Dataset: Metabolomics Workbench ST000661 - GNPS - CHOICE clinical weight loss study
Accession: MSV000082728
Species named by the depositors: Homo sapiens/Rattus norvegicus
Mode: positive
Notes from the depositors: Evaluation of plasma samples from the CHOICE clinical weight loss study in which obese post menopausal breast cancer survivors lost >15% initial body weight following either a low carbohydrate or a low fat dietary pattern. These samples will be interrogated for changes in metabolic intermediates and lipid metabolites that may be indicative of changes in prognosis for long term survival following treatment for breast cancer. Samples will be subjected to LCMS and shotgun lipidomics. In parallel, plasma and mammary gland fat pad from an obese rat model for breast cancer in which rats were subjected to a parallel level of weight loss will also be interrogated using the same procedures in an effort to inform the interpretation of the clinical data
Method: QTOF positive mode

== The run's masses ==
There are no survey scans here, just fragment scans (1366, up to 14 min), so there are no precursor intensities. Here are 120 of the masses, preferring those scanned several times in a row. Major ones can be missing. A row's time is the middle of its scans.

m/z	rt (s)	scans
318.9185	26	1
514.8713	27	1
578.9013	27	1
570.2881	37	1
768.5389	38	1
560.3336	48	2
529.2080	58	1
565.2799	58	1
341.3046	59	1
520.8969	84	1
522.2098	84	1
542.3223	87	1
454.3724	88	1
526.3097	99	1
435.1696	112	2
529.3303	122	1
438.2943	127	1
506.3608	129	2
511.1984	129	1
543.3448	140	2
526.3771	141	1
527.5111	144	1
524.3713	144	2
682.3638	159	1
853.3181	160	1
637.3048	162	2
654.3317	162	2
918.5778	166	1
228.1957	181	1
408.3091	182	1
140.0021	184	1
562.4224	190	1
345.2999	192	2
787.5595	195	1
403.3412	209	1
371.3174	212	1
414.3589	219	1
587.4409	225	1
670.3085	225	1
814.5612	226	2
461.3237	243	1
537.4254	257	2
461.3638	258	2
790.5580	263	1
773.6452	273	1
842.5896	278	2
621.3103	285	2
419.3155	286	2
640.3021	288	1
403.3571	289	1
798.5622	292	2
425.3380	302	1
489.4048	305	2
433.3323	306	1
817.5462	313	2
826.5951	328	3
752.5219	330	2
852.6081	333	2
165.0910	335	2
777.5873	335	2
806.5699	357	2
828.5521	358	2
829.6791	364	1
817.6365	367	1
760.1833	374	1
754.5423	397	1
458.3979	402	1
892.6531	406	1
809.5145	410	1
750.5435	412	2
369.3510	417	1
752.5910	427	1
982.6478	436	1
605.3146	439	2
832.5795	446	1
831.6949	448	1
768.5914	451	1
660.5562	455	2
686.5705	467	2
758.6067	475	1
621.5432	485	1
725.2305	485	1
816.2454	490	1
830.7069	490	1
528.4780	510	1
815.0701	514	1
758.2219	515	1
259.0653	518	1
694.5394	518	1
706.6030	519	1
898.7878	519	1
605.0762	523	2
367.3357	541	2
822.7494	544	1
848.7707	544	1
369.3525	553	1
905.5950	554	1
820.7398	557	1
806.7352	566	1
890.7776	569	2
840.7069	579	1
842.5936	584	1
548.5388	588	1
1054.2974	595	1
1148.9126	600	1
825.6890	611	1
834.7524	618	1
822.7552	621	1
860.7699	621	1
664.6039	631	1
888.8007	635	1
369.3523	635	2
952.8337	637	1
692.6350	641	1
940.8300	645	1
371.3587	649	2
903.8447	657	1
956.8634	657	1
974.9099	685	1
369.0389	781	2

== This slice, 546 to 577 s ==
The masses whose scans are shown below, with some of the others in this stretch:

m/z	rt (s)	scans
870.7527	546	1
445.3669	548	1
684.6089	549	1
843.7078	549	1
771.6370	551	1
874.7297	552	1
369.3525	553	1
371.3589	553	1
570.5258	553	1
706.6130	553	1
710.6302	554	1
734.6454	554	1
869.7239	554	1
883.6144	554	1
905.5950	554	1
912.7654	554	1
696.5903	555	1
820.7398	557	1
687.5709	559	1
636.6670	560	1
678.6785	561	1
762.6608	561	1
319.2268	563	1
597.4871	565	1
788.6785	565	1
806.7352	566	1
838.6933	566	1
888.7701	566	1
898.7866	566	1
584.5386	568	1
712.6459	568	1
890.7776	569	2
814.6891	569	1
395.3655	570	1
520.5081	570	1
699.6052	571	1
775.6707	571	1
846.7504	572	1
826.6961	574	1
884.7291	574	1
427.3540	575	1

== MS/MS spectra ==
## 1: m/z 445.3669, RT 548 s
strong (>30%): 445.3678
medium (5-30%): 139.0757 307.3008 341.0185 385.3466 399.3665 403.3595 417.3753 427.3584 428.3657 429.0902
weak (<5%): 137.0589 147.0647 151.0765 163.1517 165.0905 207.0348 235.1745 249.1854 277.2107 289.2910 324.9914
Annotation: Composition C29H49O3+; not identified further.
Fragment ions:
139.0757: C8H11O2+
151.0765: C9H11O2+
165.0905: C10H13O2+
249.1854: C16H25O2+
289.2910: C21H37+
307.3008: C21H39O+
385.3466: C27H45O+ loss of C2H4O2
403.3595: C27H47O2+ loss of C2H2O
417.3753: C28H49O2+ loss of CO
427.3584: C29H47O2+ loss of H2O
428.3657: C29H48O2+•
445.3678: C29H49O3+ (precursor)

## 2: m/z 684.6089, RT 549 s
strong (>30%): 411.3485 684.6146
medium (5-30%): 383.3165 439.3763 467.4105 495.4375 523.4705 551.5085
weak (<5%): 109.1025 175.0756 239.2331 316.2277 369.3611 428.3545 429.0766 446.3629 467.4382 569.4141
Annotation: Composition C41H82NO6+; not identified further. Likely class: Glycerolipids.
Fragment ions:
383.3165: C23H43O4+
411.3485: C25H47O4+
467.4105: C29H55O4+
523.4705: C33H63O4+
551.5085: C38H65NO+•
684.6146: C41H82NO6+ (precursor)

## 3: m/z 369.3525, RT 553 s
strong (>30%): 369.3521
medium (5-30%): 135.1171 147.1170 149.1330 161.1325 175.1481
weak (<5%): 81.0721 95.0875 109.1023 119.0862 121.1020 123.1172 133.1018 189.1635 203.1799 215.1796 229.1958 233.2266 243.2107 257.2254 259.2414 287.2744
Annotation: Composition C27H45+; not identified further. Likely class: Steroids and steroid derivatives.
Fragment ions:
109.1023: C8H13+
119.0862: C9H11+
121.1020: C9H13+
123.1172: C9H15+
133.1018: C10H13+
135.1171: C10H15+
147.1170: C11H15+
149.1330: C11H17+
161.1325: C12H17+
175.1481: C13H19+
189.1635: C14H21+
203.1799: C15H23+
215.1796: C16H23+
229.1958: C17H25+
233.2266: C17H29+
243.2107: C18H27+
259.2414: C19H31+
287.2744: C21H35+ loss of C6H10
369.3521: C27H45+ (precursor)

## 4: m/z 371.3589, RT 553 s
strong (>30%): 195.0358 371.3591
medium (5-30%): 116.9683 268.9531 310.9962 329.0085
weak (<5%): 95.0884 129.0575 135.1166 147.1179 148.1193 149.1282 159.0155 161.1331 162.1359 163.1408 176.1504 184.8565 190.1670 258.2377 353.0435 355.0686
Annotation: Fragments with one fitting formula: 161.1331 C12H17+, 149.1282 C6H17N2O2+, 147.1179 C11H15+, 135.1166 C10H15+.

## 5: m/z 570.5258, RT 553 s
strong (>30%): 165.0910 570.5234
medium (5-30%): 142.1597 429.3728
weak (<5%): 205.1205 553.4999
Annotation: Composition C38H68NO2+; not identified further. Likely class: Prenol lipids.
Fragment ions:
142.1597: C9H20N+
165.0910: C10H13O2+
429.3728: C29H49O2+
553.4999: C38H65O2+ loss of NH3
570.5234: C38H68NO2+ (precursor)

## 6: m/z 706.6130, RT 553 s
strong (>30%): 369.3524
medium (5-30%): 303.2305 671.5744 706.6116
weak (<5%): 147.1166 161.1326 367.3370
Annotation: Lipid CE 20:4;O (C47H76O3, [M+NH4]+); chains and positions are not fixed.
Fragment ions:
367.3370: C27H43+
369.3524: C27H45+
671.5744: C47H75O2+ loss of H2O + NH3
706.6116: C47H80NO3+ (precursor)

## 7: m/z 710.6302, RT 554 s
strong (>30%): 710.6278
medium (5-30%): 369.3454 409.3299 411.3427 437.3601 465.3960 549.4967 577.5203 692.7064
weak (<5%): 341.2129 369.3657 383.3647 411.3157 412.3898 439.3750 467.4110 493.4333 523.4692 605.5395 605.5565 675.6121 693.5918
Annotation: Level 3: TG 40:1 | C43H80O6 | [M+NH4]+.
Fragment ions:
409.3299: C25H45O4+
465.3960: C29H53O4+
467.4110: C29H55O4+
577.5203: C37H69O4+
710.6278: C43H84NO6+ (precursor)

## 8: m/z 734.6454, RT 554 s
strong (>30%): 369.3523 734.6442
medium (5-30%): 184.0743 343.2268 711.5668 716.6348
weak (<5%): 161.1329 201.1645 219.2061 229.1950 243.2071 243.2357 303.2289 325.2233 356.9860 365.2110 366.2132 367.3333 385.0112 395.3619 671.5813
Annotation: Ion formula probably C49H84NO3+. Likely class: Steroids and steroid derivatives. This scan alone may not settle the call.
Fragment ions:
161.1329: C12H17+
343.2268: C22H31O3+
369.3523: C27H45+
671.5813: C47H75O2+
716.6348: C49H82NO2+ loss of H2O
734.6442: C49H84NO3+ (precursor)

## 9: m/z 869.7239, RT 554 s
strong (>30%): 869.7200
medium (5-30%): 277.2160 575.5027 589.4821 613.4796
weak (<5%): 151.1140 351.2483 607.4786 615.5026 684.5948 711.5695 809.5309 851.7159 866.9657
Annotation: Composition C55H97O7+; not identified further. Likely class: Glycerolipids.
Fragment ions:
277.2160: C18H29O2+
575.5027: C37H67O4+
589.4821: C37H65O5+
869.7200: C55H97O7+ (precursor)

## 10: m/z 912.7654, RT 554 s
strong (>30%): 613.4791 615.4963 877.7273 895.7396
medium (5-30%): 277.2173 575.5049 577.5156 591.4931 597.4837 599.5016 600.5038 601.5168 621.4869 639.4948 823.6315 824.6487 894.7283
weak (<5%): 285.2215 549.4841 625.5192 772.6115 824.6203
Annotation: Ion formula probably C57H102NO7+.
Fragment ions:
277.2173: C18H29O2+
285.2215: C20H29O+
575.5049: C37H67O4+
599.5016: C39H67O4+
601.5168: C39H69O4+
615.4963: C39H67O5+
625.5192: C41H69O4+
772.6115: C47H82NO7+
877.7273: C57H97O6+ loss of H2O + NH3
894.7283: C57H98O7+•
895.7396: C57H99O7+ loss of NH3

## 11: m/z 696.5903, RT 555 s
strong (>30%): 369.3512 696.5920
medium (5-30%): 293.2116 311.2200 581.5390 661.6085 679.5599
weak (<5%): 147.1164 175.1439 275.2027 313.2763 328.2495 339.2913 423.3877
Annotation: Ion C45H78NO4+, likely [M+NH4]+ of C45H74O4; structure open. Likely class: Steroids and steroid derivatives.
Fragment ions:
293.2116: C18H29O3+
313.2763: C19H37O3+
369.3512: C27H45+
696.5920: C45H78NO4+ (precursor)

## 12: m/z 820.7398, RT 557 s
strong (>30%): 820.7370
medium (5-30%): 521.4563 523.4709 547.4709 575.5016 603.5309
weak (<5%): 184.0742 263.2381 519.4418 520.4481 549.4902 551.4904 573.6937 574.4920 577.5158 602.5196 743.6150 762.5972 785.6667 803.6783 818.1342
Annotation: [M+NH4]+ of TG 48:2, C51H94O6 (rule-based lipid annotation).
Fragment ions:
263.2381: C18H31O+
519.4418: C33H59O4+
521.4563: C33H61O4+
523.4709: C33H63O4+
547.4709: C35H63O4+
549.4902: C35H65O4+
575.5016: C37H67O4+
820.7370: C51H98NO6+ (precursor)

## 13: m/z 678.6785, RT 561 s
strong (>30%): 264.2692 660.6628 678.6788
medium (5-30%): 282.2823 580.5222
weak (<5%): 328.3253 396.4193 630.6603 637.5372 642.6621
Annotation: Lipid: Cer 18:1;O2/26:0 (C44H87NO3, [M+H]+). Double-bond positions are not determined.
Fragment ions:
264.2692: C18H34N+
678.6788: C44H88NO3+ (precursor)

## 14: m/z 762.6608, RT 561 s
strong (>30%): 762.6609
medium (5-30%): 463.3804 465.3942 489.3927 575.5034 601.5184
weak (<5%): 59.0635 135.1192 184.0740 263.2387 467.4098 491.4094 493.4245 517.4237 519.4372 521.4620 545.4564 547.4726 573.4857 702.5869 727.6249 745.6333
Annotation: Lipid: TG 44:3 (C47H84O6, [M+NH4]+).
Fragment ions:
263.2387: C18H31O+
463.3804: C29H51O4+
465.3942: C29H53O4+
467.4098: C29H55O4+
489.3927: C31H53O4+
491.4094: C31H55O4+
493.4245: C31H57O4+
517.4237: C33H57O4+
545.4564: C35H61O4+
547.4726: C35H63O4+
573.4857: C37H65O4+
575.5034: C37H67O4+
601.5184: C39H69O4+
727.6249: C47H83O5+ loss of H2O + NH3
745.6333: C47H85O6+ loss of NH3
762.6609: C47H88NO6+ (precursor)

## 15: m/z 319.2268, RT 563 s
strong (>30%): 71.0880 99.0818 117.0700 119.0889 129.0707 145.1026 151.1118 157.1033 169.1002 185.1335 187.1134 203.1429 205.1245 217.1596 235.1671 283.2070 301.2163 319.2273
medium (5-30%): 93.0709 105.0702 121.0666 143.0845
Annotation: Composition C20H31O3+; not identified further. This scan alone may not settle the call.

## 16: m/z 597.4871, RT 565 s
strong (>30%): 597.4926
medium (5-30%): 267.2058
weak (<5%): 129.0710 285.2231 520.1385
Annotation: Ion formula probably C39H65O4+.

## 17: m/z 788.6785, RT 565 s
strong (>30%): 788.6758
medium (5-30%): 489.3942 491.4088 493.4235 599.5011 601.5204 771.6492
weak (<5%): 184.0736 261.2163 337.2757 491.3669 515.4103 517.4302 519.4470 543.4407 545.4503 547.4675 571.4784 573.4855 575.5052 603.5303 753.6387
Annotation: triacylglycerol; TG 46:4; C49H86O6; [M+NH4]+.
Fragment ions:
489.3942: C31H53O4+
491.4088: C31H55O4+
493.4235: C31H57O4+
515.4103: C33H55O4+
543.4407: C35H59O4+
575.5052: C37H67O4+
601.5204: C39H69O4+
753.6387: C49H85O5+ loss of H2O + NH3
771.6492: C49H87O6+ loss of NH3
788.6758: C49H90NO6+ (precursor)

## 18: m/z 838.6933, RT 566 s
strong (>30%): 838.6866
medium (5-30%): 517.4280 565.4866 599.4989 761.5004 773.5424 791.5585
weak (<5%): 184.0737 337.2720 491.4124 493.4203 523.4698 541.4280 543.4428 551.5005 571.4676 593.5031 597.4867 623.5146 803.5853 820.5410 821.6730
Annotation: Formula only (level 4): ion C53H92NO6+; adduct uncertain.
Fragment ions:
491.4124: C31H55O4+
517.4280: C33H57O4+
541.4280: C35H57O4+
543.4428: C35H59O4+
593.5031: C36H67NO5+•
597.4867: C39H65O4+
623.5146: C37H69NO6+•
838.6866: C53H92NO6+ (precursor)

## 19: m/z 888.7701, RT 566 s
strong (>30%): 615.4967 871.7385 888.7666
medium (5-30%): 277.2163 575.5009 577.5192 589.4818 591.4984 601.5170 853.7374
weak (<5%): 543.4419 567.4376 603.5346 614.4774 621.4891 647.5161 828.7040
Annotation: Ion C55H102NO7+, likely [M+NH4]+ of C55H98O7; structure open. Likely class: Glycerolipids.
Fragment ions:
277.2163: C18H29O2+
577.5192: C37H69O4+
589.4818: C37H65O5+
591.4984: C37H67O5+
601.5170: C39H69O4+
615.4967: C39H67O5+
871.7385: C55H99O7+ loss of NH3
888.7666: C55H102NO7+ (precursor)

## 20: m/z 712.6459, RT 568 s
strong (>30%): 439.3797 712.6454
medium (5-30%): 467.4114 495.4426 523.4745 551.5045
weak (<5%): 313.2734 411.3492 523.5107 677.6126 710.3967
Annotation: Level 3: TG 40:0 | C43H82O6 | [M+NH4]+. Sum composition; the individual chains are not resolved.
Fragment ions:
411.3492: C25H47O4+
439.3797: C27H51O4+
467.4114: C29H55O4+
495.4426: C31H59O4+
523.4745: C33H63O4+
551.5045: C35H67O4+
677.6126: C43H81O5+ loss of H2O + NH3
712.6454: C43H86NO6+ (precursor)

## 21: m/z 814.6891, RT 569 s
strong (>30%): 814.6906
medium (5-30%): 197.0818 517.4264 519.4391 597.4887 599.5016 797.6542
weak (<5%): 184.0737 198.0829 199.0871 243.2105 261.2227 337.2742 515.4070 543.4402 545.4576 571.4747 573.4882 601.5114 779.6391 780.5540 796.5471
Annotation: Composition C51H92NO6+; not identified further. Likely class: Glycerolipids.
Fragment ions:
197.0818: C10H13O4+
243.2105: C18H27+
261.2227: C18H29O+
337.2742: C21H37O3+
517.4264: C33H57O4+
519.4391: C33H59O4+
543.4402: C35H59O4+
545.4576: C35H61O4+
571.4747: C37H63O4+
573.4882: C37H65O4+
597.4887: C39H65O4+
599.5016: C39H67O4+
814.6906: C51H92NO6+ (precursor)

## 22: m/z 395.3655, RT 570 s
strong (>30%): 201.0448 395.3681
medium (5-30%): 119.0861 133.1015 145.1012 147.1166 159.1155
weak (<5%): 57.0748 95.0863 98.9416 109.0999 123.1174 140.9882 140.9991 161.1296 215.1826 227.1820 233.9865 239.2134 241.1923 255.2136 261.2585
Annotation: Fragments with one fitting formula: 147.1166 C11H15+, 145.1012 C11H13+, 133.1015 C10H13+, 123.1174 C9H15+, 119.0861 C9H11+, 95.0863 C7H11+.

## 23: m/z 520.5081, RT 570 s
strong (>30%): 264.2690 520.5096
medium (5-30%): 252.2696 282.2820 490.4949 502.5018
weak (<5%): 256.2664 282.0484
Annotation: The fragments point to ceramide: Cer 18:1;O2/16:0, C34H67NO3, [M+H-H2O]+.
Fragment ions:
252.2696: C17H34N+
264.2690: C18H34N+
502.5018: C34H64NO+ loss of H2O
520.5096: C34H66NO2+ (precursor)

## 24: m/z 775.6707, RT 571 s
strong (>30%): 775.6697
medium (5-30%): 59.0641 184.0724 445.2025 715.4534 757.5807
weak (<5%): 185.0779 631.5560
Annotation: SM 39:0;O2, C44H91N2O6P, [M+H]+; sphingomyelin by its class-specific fragments.

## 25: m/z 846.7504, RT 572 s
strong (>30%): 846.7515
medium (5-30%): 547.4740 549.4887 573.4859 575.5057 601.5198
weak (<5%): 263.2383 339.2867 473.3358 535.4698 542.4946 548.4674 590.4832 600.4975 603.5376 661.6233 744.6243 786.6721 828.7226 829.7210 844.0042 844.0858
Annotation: Lipid: TG 50:3 (C53H96O6, [M+NH4]+).
Fragment ions:
542.4946: C36H64NO2+
547.4740: C35H63O4+
548.4674: C34H62NO4+
549.4887: C35H65O4+
573.4859: C37H65O4+
575.5057: C37H67O4+
601.5198: C39H69O4+
603.5376: C39H71O4+
744.6243: C47H84O6+•
786.6721: C50H90O6+•
846.7515: C53H100NO6+ (precursor)

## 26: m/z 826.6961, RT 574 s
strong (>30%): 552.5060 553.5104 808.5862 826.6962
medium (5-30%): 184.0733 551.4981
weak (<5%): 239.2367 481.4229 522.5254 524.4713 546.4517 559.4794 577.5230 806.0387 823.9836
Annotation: Ion formula probably C52H92NO6+. This scan alone may not settle the call.

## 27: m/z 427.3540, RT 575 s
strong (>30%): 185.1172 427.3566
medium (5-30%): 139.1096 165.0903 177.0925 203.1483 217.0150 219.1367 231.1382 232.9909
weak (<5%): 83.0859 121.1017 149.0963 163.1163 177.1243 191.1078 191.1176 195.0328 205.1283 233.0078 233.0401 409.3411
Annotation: Ion formula probably C29H47O2+. This scan alone may not settle the call.

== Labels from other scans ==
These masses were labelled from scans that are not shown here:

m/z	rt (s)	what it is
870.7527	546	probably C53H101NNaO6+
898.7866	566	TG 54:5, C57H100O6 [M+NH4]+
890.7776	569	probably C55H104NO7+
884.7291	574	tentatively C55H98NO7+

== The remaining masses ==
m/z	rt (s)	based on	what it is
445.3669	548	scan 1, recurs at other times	C29H49O3+ (perhaps background, or a peak's tail)
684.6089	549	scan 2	C41H82NO6+
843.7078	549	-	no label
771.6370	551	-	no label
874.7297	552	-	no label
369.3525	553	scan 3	C27H45+
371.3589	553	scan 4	no label
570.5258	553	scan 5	C38H68NO2+
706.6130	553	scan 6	CE 20:4;O, C47H76O3 [M+NH4]+
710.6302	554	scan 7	TG 40:1, C43H80O6 [M+NH4]+
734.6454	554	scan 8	tentatively C49H84NO3+
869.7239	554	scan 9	C55H97O7+
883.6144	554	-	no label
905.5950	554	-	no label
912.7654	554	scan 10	tentatively C57H102NO7+
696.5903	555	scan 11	probably C45H74O4 [M+NH4]+
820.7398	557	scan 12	TG 48:2, C51H94O6 [M+NH4]+
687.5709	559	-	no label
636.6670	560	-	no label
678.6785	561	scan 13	Cer 18:1;O2/26:0, C44H87NO3 [M+H]+
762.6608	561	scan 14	TG 44:3, C47H84O6 [M+NH4]+
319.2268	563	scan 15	probably C20H31O3+
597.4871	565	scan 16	tentatively C39H65O4+
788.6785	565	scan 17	TG 46:4, C49H86O6 [M+NH4]+
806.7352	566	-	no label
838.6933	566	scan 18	C53H92NO6+
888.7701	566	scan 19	probably C55H98O7 [M+NH4]+
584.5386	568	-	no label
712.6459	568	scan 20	TG 40:0, C43H82O6 [M+NH4]+
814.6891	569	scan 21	C51H92NO6+
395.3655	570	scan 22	no label
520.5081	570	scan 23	Cer 18:1;O2/16:0, C34H67NO3 [M+H-H2O]+
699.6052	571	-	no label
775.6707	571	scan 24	SM 39:0;O2, C44H91N2O6P [M+H]+
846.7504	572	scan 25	TG 50:3, C53H96O6 [M+NH4]+
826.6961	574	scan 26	tentatively C52H92NO6+
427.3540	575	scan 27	tentatively C29H47O2+